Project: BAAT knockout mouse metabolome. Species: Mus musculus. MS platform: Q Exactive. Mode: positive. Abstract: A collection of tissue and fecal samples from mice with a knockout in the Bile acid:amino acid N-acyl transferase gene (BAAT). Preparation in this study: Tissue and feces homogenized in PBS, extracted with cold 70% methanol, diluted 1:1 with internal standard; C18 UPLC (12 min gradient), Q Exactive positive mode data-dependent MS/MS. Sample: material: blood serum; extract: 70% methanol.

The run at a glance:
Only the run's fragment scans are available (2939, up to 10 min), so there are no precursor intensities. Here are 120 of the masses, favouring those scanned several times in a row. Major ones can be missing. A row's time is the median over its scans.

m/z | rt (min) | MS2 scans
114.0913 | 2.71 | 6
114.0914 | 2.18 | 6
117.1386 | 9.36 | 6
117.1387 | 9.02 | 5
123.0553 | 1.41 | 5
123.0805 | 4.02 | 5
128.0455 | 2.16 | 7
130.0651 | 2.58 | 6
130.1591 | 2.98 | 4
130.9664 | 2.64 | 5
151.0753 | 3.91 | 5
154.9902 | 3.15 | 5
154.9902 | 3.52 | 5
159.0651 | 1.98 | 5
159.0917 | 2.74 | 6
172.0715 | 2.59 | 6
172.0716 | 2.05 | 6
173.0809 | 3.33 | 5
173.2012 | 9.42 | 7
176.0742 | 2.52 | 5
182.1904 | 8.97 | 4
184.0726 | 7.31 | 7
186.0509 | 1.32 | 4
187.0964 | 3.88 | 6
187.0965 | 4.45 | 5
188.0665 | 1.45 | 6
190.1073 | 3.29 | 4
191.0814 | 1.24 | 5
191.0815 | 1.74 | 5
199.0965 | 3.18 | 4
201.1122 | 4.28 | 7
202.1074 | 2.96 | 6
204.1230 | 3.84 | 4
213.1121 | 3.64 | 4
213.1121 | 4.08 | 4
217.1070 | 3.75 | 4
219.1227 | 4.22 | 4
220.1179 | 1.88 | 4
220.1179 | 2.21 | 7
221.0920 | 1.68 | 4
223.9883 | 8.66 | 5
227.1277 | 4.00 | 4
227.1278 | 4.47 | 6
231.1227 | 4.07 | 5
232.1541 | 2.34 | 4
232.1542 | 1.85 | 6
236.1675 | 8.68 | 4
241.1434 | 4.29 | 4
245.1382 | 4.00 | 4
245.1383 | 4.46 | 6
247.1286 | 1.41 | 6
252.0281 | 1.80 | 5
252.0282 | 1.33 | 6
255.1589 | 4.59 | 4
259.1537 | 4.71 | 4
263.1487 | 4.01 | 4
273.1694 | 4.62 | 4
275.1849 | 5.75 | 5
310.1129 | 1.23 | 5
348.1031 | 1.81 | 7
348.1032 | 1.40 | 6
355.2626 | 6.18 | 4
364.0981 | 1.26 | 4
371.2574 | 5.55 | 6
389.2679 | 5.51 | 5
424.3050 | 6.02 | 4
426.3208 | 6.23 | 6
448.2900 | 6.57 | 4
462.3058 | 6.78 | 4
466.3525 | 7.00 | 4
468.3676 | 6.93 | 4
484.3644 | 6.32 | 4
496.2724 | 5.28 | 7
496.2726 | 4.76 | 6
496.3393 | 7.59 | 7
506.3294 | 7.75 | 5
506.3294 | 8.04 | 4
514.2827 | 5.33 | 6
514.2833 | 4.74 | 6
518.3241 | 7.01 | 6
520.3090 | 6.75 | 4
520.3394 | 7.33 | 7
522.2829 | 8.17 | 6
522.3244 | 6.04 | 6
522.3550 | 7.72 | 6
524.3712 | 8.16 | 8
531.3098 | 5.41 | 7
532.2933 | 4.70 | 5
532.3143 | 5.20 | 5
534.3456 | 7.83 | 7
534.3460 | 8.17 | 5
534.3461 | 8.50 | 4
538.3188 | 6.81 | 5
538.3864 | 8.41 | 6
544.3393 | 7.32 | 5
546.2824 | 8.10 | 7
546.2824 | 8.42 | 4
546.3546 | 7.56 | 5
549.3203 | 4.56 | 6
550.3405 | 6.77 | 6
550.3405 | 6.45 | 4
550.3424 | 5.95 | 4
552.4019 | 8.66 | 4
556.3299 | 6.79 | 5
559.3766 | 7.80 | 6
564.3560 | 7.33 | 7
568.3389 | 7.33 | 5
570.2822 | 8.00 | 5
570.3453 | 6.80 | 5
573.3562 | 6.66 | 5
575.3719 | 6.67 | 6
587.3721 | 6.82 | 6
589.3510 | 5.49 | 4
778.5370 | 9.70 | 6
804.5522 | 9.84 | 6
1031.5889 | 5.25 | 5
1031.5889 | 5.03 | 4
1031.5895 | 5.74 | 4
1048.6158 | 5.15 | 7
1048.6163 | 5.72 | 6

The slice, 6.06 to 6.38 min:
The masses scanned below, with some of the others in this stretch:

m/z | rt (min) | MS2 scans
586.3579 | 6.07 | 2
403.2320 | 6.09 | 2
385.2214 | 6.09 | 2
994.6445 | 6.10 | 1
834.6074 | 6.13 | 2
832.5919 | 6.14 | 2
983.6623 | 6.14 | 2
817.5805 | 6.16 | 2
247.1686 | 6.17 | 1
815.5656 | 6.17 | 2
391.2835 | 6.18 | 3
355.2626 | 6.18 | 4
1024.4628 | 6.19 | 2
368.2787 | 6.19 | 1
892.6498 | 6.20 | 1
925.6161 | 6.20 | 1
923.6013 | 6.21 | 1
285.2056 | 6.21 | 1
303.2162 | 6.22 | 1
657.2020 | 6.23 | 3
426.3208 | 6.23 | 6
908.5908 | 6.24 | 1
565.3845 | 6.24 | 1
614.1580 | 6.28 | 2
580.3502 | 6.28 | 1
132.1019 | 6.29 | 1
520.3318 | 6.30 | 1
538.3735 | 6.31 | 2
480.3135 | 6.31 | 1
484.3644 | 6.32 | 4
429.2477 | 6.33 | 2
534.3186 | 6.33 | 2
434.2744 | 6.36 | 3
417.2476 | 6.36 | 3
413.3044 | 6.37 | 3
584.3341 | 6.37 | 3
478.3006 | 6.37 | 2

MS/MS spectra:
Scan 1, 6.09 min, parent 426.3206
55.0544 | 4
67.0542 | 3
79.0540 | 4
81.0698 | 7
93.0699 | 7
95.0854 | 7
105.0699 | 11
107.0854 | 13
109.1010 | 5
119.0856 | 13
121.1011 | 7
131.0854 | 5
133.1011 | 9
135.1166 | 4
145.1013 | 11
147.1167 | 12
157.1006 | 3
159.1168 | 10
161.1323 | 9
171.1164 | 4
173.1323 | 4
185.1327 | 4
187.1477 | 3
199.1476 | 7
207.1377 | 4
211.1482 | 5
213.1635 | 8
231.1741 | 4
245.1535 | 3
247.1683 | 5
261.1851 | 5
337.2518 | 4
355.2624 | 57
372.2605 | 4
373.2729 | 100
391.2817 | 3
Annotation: C24H40O5, seen as [M+NH4]+. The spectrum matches cholic acid, CC(CCC(=O)O)C1CCC2C3C(O)CC4CC(O)CCC4(C)C3CC(O)C12C (MSI level 2). Class: Lipids and lipid-like molecules > Steroids and steroid derivatives.
Annotated peaks:
  55.0544 = C4H7+
  67.0542 = C5H7+
  79.0540 = C6H7+
  81.0698 = C6H9+
  93.0699 = C7H9+
  95.0854 = C7H11+
  105.0699 = C8H9+
  107.0854 = C8H11+
  109.1010 = C8H13+
  119.0856 = C9H11+
  121.1011 = C9H13+
  131.0854 = C10H11+
  133.1011 = C10H13+
  135.1166 = C10H15+
  145.1013 = C11H13+
  147.1167 = C11H15+
  157.1006 = C12H13+
  159.1168 = C12H15+
  161.1323 = C12H17+
  171.1164 = C13H15+
  173.1323 = C13H17+
  185.1327 = C14H17+
  187.1477 = C14H19+
  199.1476 = C15H19+
  211.1482 = C16H19+
  213.1635 = C16H21+
  337.2518 = C24H33O+
  355.2624 = C24H35O2+
  373.2729 = C24H37O3+ loss of 2 H2O + NH3

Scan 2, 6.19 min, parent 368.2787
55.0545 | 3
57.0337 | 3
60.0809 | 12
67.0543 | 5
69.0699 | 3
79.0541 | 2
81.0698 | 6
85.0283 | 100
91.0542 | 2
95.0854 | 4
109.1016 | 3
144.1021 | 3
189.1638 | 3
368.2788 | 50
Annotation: CAR 14:2, C21H37NO4, [M+H]+; acylcarnitine by its class-specific fragments.
Annotated peaks:
  60.0809 = C3H10N+
  67.0543 = C5H7+
  81.0698 = C6H9+
  85.0283 = C4H5O2+
  368.2788 = precursor

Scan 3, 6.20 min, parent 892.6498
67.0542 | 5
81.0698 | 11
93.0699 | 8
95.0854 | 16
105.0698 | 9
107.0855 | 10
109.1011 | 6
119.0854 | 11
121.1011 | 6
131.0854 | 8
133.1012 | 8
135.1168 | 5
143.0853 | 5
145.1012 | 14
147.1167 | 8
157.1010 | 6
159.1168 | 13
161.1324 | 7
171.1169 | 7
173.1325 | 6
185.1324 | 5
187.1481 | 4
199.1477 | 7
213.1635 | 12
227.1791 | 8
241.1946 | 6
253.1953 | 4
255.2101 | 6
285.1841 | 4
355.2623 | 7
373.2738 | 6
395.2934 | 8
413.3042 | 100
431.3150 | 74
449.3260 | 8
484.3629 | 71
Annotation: Small ions: 173.1325 C13H17+, 171.1169 C13H15+, 161.1324 C12H17+, 159.1168 C12H15+, 157.1010 C12H13+, 147.1167 C11H15+, 145.1012 C11H13+, 135.1168 C10H15+, 133.1012 C10H13+, 131.0854 C10H11+, 121.1011 C9H13+, 119.0854 C9H11+, 109.1011 C8H13+, 107.0855 C8H11+, 105.0698 C8H9+, 95.0854 C7H11+, 93.0699 C7H9+, 81.0698 C6H9+, 67.0542 C5H7+.

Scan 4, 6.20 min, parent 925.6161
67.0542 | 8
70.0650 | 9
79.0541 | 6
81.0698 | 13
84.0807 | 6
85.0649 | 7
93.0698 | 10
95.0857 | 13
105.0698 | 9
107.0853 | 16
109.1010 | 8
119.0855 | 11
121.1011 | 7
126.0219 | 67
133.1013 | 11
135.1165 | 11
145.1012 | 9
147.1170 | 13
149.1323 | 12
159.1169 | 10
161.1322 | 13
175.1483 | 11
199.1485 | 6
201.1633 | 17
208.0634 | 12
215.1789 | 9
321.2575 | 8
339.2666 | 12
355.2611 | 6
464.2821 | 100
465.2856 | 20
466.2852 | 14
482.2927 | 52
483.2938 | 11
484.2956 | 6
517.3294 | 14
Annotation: Small ions: 161.1322 C12H17+, 159.1169 C12H15+, 149.1323 C11H17+, 147.1170 C11H15+, 145.1012 C11H13+, 135.1165 C10H15+, 133.1013 C10H13+, 121.1011 C9H13+, 119.0855 C9H11+, 109.1010 C8H13+, 107.0853 C8H11+, 105.0698 C8H9+, 95.0857 C7H11+, 93.0698 C7H9+, 85.0649 C5H9O+, 84.0807 C5H10N+, 81.0698 C6H9+, 79.0541 C6H7+, 70.0650 C4H8N+, 67.0542 C5H7+.

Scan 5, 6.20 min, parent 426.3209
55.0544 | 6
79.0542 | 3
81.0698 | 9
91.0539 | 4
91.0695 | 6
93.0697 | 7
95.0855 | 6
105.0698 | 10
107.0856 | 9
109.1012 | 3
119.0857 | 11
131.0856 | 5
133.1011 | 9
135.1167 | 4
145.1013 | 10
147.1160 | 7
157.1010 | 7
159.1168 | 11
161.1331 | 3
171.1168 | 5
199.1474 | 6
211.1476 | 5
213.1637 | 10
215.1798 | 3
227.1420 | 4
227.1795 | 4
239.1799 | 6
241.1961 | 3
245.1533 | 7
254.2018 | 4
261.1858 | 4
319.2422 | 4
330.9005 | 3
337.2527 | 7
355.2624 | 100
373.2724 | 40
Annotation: cholic acid, C24H40O5, [M+NH4]+, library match (level 2). SMILES CC(CCC(=O)O)C1CCC2C3C(O)CC4CC(O)CCC4(C)C3CC(O)C12C. (Lipids and lipid-like molecules > Steroids and steroid derivatives).
Annotated peaks:
  55.0544 = C4H7+
  79.0542 = C6H7+
  81.0698 = C6H9+
  91.0539 = C7H7+
  93.0697 = C7H9+
  95.0855 = C7H11+
  105.0698 = C8H9+
  107.0856 = C8H11+
  109.1012 = C8H13+
  119.0857 = C9H11+
  131.0856 = C10H11+
  133.1011 = C10H13+
  145.1013 = C11H13+
  147.1160 = C11H15+
  157.1010 = C12H13+
  159.1168 = C12H15+
  161.1331 = C12H17+
  171.1168 = C13H15+
  199.1474 = C15H19+
  211.1476 = C16H19+
  213.1637 = C16H21+
  215.1798 = C16H23+
  227.1420 = C16H19O+
  227.1795 = C17H23+
  337.2527 = C24H33O+
  355.2624 = C24H35O2+
  373.2724 = C24H37O3+ loss of 2 H2O + NH3

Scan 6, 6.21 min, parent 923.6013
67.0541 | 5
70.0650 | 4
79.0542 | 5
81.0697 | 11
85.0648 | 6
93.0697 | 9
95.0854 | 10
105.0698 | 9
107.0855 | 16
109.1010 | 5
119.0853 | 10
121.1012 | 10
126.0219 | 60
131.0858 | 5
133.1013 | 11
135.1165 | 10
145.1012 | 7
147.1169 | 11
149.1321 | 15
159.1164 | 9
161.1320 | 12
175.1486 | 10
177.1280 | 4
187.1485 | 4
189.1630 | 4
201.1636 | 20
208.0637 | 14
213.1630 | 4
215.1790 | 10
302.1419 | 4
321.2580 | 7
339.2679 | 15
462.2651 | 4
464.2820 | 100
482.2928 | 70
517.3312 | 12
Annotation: Small ions: 161.1320 C12H17+, 159.1164 C12H15+, 149.1321 C11H17+, 147.1169 C11H15+, 145.1012 C11H13+, 135.1165 C10H15+, 133.1013 C10H13+, 121.1012 C9H13+, 119.0853 C9H11+, 109.1010 C8H13+, 107.0855 C8H11+, 105.0698 C8H9+, 95.0854 C7H11+, 93.0697 C7H9+, 85.0648 C5H9O+, 81.0697 C6H9+.

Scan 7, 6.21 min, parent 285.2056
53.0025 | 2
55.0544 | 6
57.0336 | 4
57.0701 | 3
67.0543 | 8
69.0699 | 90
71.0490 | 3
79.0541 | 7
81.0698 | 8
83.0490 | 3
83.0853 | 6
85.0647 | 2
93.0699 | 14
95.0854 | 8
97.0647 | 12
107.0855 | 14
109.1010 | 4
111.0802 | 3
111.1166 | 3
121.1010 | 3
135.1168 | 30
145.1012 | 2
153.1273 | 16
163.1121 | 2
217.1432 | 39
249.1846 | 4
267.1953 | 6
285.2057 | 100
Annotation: The ion is C16H29O4+.
Annotated peaks:
  55.0544 = C4H7+
  67.0543 = C5H7+
  69.0699 = C5H9+
  79.0541 = C6H7+
  81.0698 = C6H9+
  83.0853 = C6H11+
  93.0699 = C7H9+
  95.0854 = C7H11+
  97.0647 = C6H9O+
  107.0855 = C8H11+
  109.1010 = C8H13+
  135.1168 = C10H15+
  153.1273 = C10H17O+
  217.1432 = C11H21O4+ loss of C5H8
  249.1846 = C16H25O2+ loss of 2 H2O
  267.1953 = C16H27O3+ loss of H2O
  285.2057 = precursor

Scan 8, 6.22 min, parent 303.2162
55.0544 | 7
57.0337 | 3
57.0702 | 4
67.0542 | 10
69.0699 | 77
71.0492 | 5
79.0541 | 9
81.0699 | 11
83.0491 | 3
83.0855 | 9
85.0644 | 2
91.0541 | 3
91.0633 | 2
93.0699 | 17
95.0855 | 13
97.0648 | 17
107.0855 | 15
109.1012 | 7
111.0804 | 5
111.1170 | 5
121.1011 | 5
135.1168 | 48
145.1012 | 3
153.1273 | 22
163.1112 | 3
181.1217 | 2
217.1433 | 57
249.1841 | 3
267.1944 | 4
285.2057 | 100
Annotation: Likely formula C16H30O5 ([M+H]+, ion C16H31O5+).
Annotated peaks:
  55.0544 = C4H7+
  57.0702 = C4H9+
  67.0542 = C5H7+
  69.0699 = C5H9+
  71.0492 = C4H7O+
  79.0541 = C6H7+
  81.0699 = C6H9+
  83.0855 = C6H11+
  93.0699 = C7H9+
  95.0855 = C7H11+
  97.0648 = C6H9O+
  107.0855 = C8H11+
  109.1012 = C8H13+
  111.0804 = C7H11O+
  111.1170 = C8H15+
  121.1011 = C9H13+
  135.1168 = C10H15+
  153.1273 = C10H17O+
  217.1433 = C11H21O4+ loss of C5H10O
  285.2057 = C16H29O4+ loss of H2O
Chance of each structure for C16H30O5 [M+H]+:
  CC(C)(CO)COC(=O)CCCCCCCCCC(=O)O (in silico) (18%)
  other (82%)

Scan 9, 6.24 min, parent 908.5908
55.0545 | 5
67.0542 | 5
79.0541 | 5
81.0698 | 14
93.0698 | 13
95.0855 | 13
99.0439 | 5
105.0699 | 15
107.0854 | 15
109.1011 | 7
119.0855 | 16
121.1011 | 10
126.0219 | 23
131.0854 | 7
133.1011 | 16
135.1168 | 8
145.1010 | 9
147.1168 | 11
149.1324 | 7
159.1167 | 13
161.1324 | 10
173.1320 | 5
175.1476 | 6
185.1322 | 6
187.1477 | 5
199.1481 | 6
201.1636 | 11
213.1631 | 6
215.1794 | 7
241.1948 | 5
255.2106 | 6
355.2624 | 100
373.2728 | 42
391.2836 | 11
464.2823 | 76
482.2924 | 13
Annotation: Small ions: 161.1324 C12H17+, 159.1167 C12H15+, 149.1324 C11H17+, 147.1168 C11H15+, 145.1010 C11H13+, 135.1168 C10H15+, 133.1011 C10H13+, 131.0854 C10H11+, 121.1011 C9H13+, 119.0855 C9H11+, 109.1011 C8H13+, 107.0854 C8H11+, 105.0699 C8H9+, 99.0439 C5H7O2+, 95.0855 C7H11+, 93.0698 C7H9+, 81.0698 C6H9+, 67.0542 C5H7+, 55.0545 C4H7+.

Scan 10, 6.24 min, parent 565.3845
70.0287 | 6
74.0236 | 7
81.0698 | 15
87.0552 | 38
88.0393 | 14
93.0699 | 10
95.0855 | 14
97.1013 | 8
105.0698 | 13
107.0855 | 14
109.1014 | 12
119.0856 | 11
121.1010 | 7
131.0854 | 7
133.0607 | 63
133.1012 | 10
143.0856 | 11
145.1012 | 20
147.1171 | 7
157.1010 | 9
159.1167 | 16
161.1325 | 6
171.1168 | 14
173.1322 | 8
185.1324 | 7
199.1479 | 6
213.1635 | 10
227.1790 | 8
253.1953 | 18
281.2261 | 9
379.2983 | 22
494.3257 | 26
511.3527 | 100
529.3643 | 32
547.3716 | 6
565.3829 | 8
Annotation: Likely formula C31H52N2O7 ([M+H]+, ion C31H53N2O7+). Likely class: Steroids and steroid derivatives.
Annotated peaks:
  70.0287 = C3H4NO+
  74.0236 = C2H4NO2+
  81.0698 = C6H9+
  87.0552 = C3H7N2O+
  88.0393 = C3H6NO2+
  93.0699 = C7H9+
  95.0855 = C7H11+
  97.1013 = C7H13+
  105.0698 = C8H9+
  107.0855 = C8H11+
  109.1014 = C8H13+
  119.0856 = C9H11+
  121.1010 = C9H13+
  131.0854 = C10H11+
  133.0607 = C4H9N2O3+
  133.1012 = C10H13+
  143.0856 = C11H11+
  145.1012 = C11H13+
  147.1171 = C11H15+
  157.1010 = C12H13+
  159.1167 = C12H15+
  161.1325 = C12H17+
  171.1168 = C13H15+
  173.1322 = C13H17+
  185.1324 = C14H17+
  199.1479 = C15H19+
  213.1635 = C16H21+
  227.1790 = C17H23+
  253.1953 = C19H25+
  281.2261 = C21H29+
  494.3257 = C31H44NO4+
  511.3527 = C31H47N2O4+ loss of 3 H2O
  529.3643 = C31H49N2O5+ loss of 2 H2O
  547.3716 = C31H51N2O6+ loss of H2O
  565.3829 = precursor

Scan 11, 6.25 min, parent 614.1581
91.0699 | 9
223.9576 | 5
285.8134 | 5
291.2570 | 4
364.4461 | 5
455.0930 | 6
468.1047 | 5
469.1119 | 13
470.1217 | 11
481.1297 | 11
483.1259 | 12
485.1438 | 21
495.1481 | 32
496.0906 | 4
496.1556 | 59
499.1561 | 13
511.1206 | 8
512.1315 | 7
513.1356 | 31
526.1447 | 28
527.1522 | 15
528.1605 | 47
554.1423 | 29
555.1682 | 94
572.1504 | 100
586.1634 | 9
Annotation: Formula candidates: C26H29N3NaO13+ 0.14.

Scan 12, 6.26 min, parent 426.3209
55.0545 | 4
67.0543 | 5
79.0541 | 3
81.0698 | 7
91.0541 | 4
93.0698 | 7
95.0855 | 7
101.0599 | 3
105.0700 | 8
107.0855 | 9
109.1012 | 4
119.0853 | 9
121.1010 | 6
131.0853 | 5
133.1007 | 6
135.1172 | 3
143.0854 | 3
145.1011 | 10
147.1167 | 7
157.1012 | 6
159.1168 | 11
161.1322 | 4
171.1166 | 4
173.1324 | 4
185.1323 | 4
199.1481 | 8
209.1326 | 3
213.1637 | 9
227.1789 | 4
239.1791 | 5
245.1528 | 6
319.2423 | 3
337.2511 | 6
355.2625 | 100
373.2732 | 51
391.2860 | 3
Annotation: C24H40O5, seen as [M+NH4]+. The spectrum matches cholic acid, CC(CCC(=O)O)C1CCC2C3C(O)CC4CC(O)CCC4(C)C3CC(O)C12C (MSI level 2). Class: Lipids and lipid-like molecules / Steroids and steroid derivatives.
Annotated peaks:
  55.0545 = C4H7+
  67.0543 = C5H7+
  79.0541 = C6H7+
  81.0698 = C6H9+
  91.0541 = C7H7+
  93.0698 = C7H9+
  95.0855 = C7H11+
  101.0599 = C5H9O2+ (*C(C)CCC(=O)O)
  105.0700 = C8H9+
  107.0855 = C8H11+
  109.1012 = C8H13+
  119.0853 = C9H11+
  121.1010 = C9H13+
  131.0853 = C10H11+
  133.1007 = C10H13+
  135.1172 = C10H15+
  143.0854 = C11H11+
  145.1011 = C11H13+
  147.1167 = C11H15+
  157.1012 = C12H13+
  159.1168 = C12H15+
  161.1322 = C12H17+
  171.1166 = C13H15+
  173.1324 = C13H17+
  185.1323 = C14H17+
  199.1481 = C15H19+
  213.1637 = C16H21+
  227.1789 = C17H23+
  337.2511 = C24H33O+
  355.2625 = C24H35O2+
  373.2732 = C24H37O3+ loss of 2 H2O + NH3

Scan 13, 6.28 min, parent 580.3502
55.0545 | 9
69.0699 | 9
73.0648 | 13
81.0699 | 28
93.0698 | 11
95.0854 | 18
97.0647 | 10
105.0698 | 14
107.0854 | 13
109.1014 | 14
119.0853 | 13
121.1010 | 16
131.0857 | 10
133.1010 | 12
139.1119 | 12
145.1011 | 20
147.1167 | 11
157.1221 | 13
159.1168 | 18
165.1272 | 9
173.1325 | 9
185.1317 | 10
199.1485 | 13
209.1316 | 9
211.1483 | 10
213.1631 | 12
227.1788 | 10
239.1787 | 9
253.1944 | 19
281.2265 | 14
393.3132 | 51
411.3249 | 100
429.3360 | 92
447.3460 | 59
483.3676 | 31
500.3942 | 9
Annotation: Likely formula C28H50O9S ([M+NH4]+, ion C28H54NO9S+). Likely class: Steroids and steroid derivatives.
Annotated peaks:
  55.0545 = C4H7+
  69.0699 = C5H9+
  73.0648 = C4H9O+
  81.0699 = C6H9+
  93.0698 = C7H9+
  95.0854 = C7H11+
  97.0647 = C6H9O+
  105.0698 = C8H9+
  107.0854 = C8H11+
  109.1014 = C8H13+
  119.0853 = C9H11+
  121.1010 = C9H13+
  131.0857 = C10H11+
  133.1010 = C10H13+
  139.1119 = C9H15O+
  145.1011 = C11H13+
  147.1167 = C11H15+
  157.1221 = C9H17O2+
  159.1168 = C12H15+
  165.1272 = C11H17O+
  173.1325 = C13H17+
  185.1317 = C14H17+
  199.1485 = C15H19+
  209.1316 = C16H17+
  211.1483 = C16H19+
  213.1631 = C16H21+
  227.1788 = C17H23+
  239.1787 = C18H23+
  253.1944 = C19H25+
  281.2265 = C21H29+
  483.3676 = C28H51O6+ loss of H3NO3S
  500.3942 = C28H54NO6+ loss of SO3

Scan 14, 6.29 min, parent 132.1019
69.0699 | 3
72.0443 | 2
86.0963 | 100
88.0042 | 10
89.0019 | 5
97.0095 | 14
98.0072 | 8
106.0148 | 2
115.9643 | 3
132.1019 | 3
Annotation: Likely formula C6H13NO2 ([M+H]+, ion C6H14NO2+). Likely class: Carboxylic acids and derivatives.
Annotated peaks:
  86.0963 = C5H12N+ loss of CH2O2
  132.1019 = precursor
Chance of each structure for C6H13NO2 [M+H]+:
  Leucine, CC(C)CC(N)C(=O)O (13%)
  Isoleucine, CCC(C)C(N)C(=O)O (6%)
  Norleucine, CCCCC(N)C(=O)O (4%)
  other (77%)

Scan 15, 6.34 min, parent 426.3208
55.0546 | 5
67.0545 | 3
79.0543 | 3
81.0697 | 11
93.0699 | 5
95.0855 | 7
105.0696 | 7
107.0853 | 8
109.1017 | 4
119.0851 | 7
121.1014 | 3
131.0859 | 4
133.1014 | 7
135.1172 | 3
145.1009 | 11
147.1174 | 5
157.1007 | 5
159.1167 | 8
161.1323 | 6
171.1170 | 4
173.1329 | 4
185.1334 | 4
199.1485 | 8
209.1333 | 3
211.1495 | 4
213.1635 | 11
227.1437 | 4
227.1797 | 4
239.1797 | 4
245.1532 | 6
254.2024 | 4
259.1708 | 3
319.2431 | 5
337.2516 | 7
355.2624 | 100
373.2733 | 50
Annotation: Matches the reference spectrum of cholic acid. Formula C24H40O5, ion [M+NH4]+, structure CC(CCC(=O)O)C1CCC2C3C(O)CC4CC(O)CCC4(C)C3CC(O)C12C. Isomers are not excluded. Compound class: Lipids and lipid-like molecules / Steroids and steroid derivatives.
Annotated peaks:
  55.0546 = C4H7+
  67.0545 = C5H7+
  79.0543 = C6H7+
  81.0697 = C6H9+
  93.0699 = C7H9+
  95.0855 = C7H11+
  105.0696 = C8H9+
  107.0853 = C8H11+
  109.1017 = C8H13+
  119.0851 = C9H11+
  121.1014 = C9H13+
  131.0859 = C10H11+
  133.1014 = C10H13+
  145.1009 = C11H13+
  147.1174 = C11H15+
  157.1007 = C12H13+
  159.1167 = C12H15+
  161.1323 = C12H17+
  171.1170 = C13H15+
  173.1329 = C13H17+
  199.1485 = C15H19+
  209.1333 = C16H17+
  213.1635 = C16H21+
  227.1437 = C16H19O+
  227.1797 = C17H23+
  337.2516 = C24H33O+
  355.2624 = C24H35O2+
  373.2733 = C24H37O3+ loss of 2 H2O + NH3

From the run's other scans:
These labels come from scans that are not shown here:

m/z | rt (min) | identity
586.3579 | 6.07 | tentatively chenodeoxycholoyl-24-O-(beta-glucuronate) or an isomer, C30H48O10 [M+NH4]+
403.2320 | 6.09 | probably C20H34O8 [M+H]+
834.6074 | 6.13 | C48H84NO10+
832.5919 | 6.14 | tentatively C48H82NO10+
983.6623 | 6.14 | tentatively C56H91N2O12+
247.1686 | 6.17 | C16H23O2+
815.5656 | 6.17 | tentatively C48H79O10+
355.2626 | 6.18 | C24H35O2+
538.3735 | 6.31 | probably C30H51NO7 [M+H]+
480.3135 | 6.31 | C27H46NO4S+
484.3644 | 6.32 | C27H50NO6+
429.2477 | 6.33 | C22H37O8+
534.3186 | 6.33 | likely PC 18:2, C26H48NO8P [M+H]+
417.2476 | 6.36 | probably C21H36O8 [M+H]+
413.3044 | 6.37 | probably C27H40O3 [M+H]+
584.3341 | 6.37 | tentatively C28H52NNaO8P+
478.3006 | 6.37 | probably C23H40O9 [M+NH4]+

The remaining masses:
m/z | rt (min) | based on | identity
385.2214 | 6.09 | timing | probably [M+H-H2O]+ of the molecule that gives 403.2320 (C20H34O8)
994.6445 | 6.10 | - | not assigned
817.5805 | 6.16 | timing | probably [2M+H]+ of the molecule that gives 426.3208 (putatively cholic acid)
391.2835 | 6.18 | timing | probably [M+H-H2O]+ of the molecule that gives 426.3208 (putatively cholic acid)
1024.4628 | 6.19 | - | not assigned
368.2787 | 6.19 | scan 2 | CAR 14:2, C21H37NO4 [M+H]+
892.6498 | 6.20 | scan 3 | not assigned
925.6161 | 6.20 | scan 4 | not assigned
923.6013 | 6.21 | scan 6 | not assigned
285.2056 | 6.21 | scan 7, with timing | probably [M+H-H2O]+ of the molecule that gives 303.2162 (C16H30O5)
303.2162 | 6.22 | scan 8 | probably C16H30O5 [M+H]+
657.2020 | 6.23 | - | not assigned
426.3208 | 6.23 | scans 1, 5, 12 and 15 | putatively cholic acid, C24H40O5 [M+NH4]+
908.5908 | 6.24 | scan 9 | not assigned
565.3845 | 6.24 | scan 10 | probably C31H52N2O7 [M+H]+
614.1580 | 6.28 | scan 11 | not assigned
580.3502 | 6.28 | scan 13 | probably C28H50O9S [M+NH4]+
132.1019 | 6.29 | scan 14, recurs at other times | probably C6H13NO2 [M+H]+ (perhaps background, or a peak's tail)
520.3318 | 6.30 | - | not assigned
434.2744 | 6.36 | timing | probably [M+NH4]+ of the molecule that gives 417.2476 (C21H36O8)

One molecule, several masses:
- At 6.09 min, 2 masses probably come from one molecule, C20H34O8: 403.2320 [M+H]+ and 385.2214 [M+H-H2O]+.
- At 6.22 min, 2 masses probably come from one molecule, C16H30O5: 303.2162 [M+H]+ and 285.2056 [M+H-H2O]+.
- At 6.23 min, 3 masses probably come from one molecule, putatively cholic acid (C24H40O5): 426.3208 [M+NH4]+, 391.2835 [M+H-H2O]+ and 817.5805 [2M+H]+.
- At 6.36 min, 2 masses probably come from one molecule, C21H36O8: 417.2476 [M+H]+ and 434.2744 [M+NH4]+.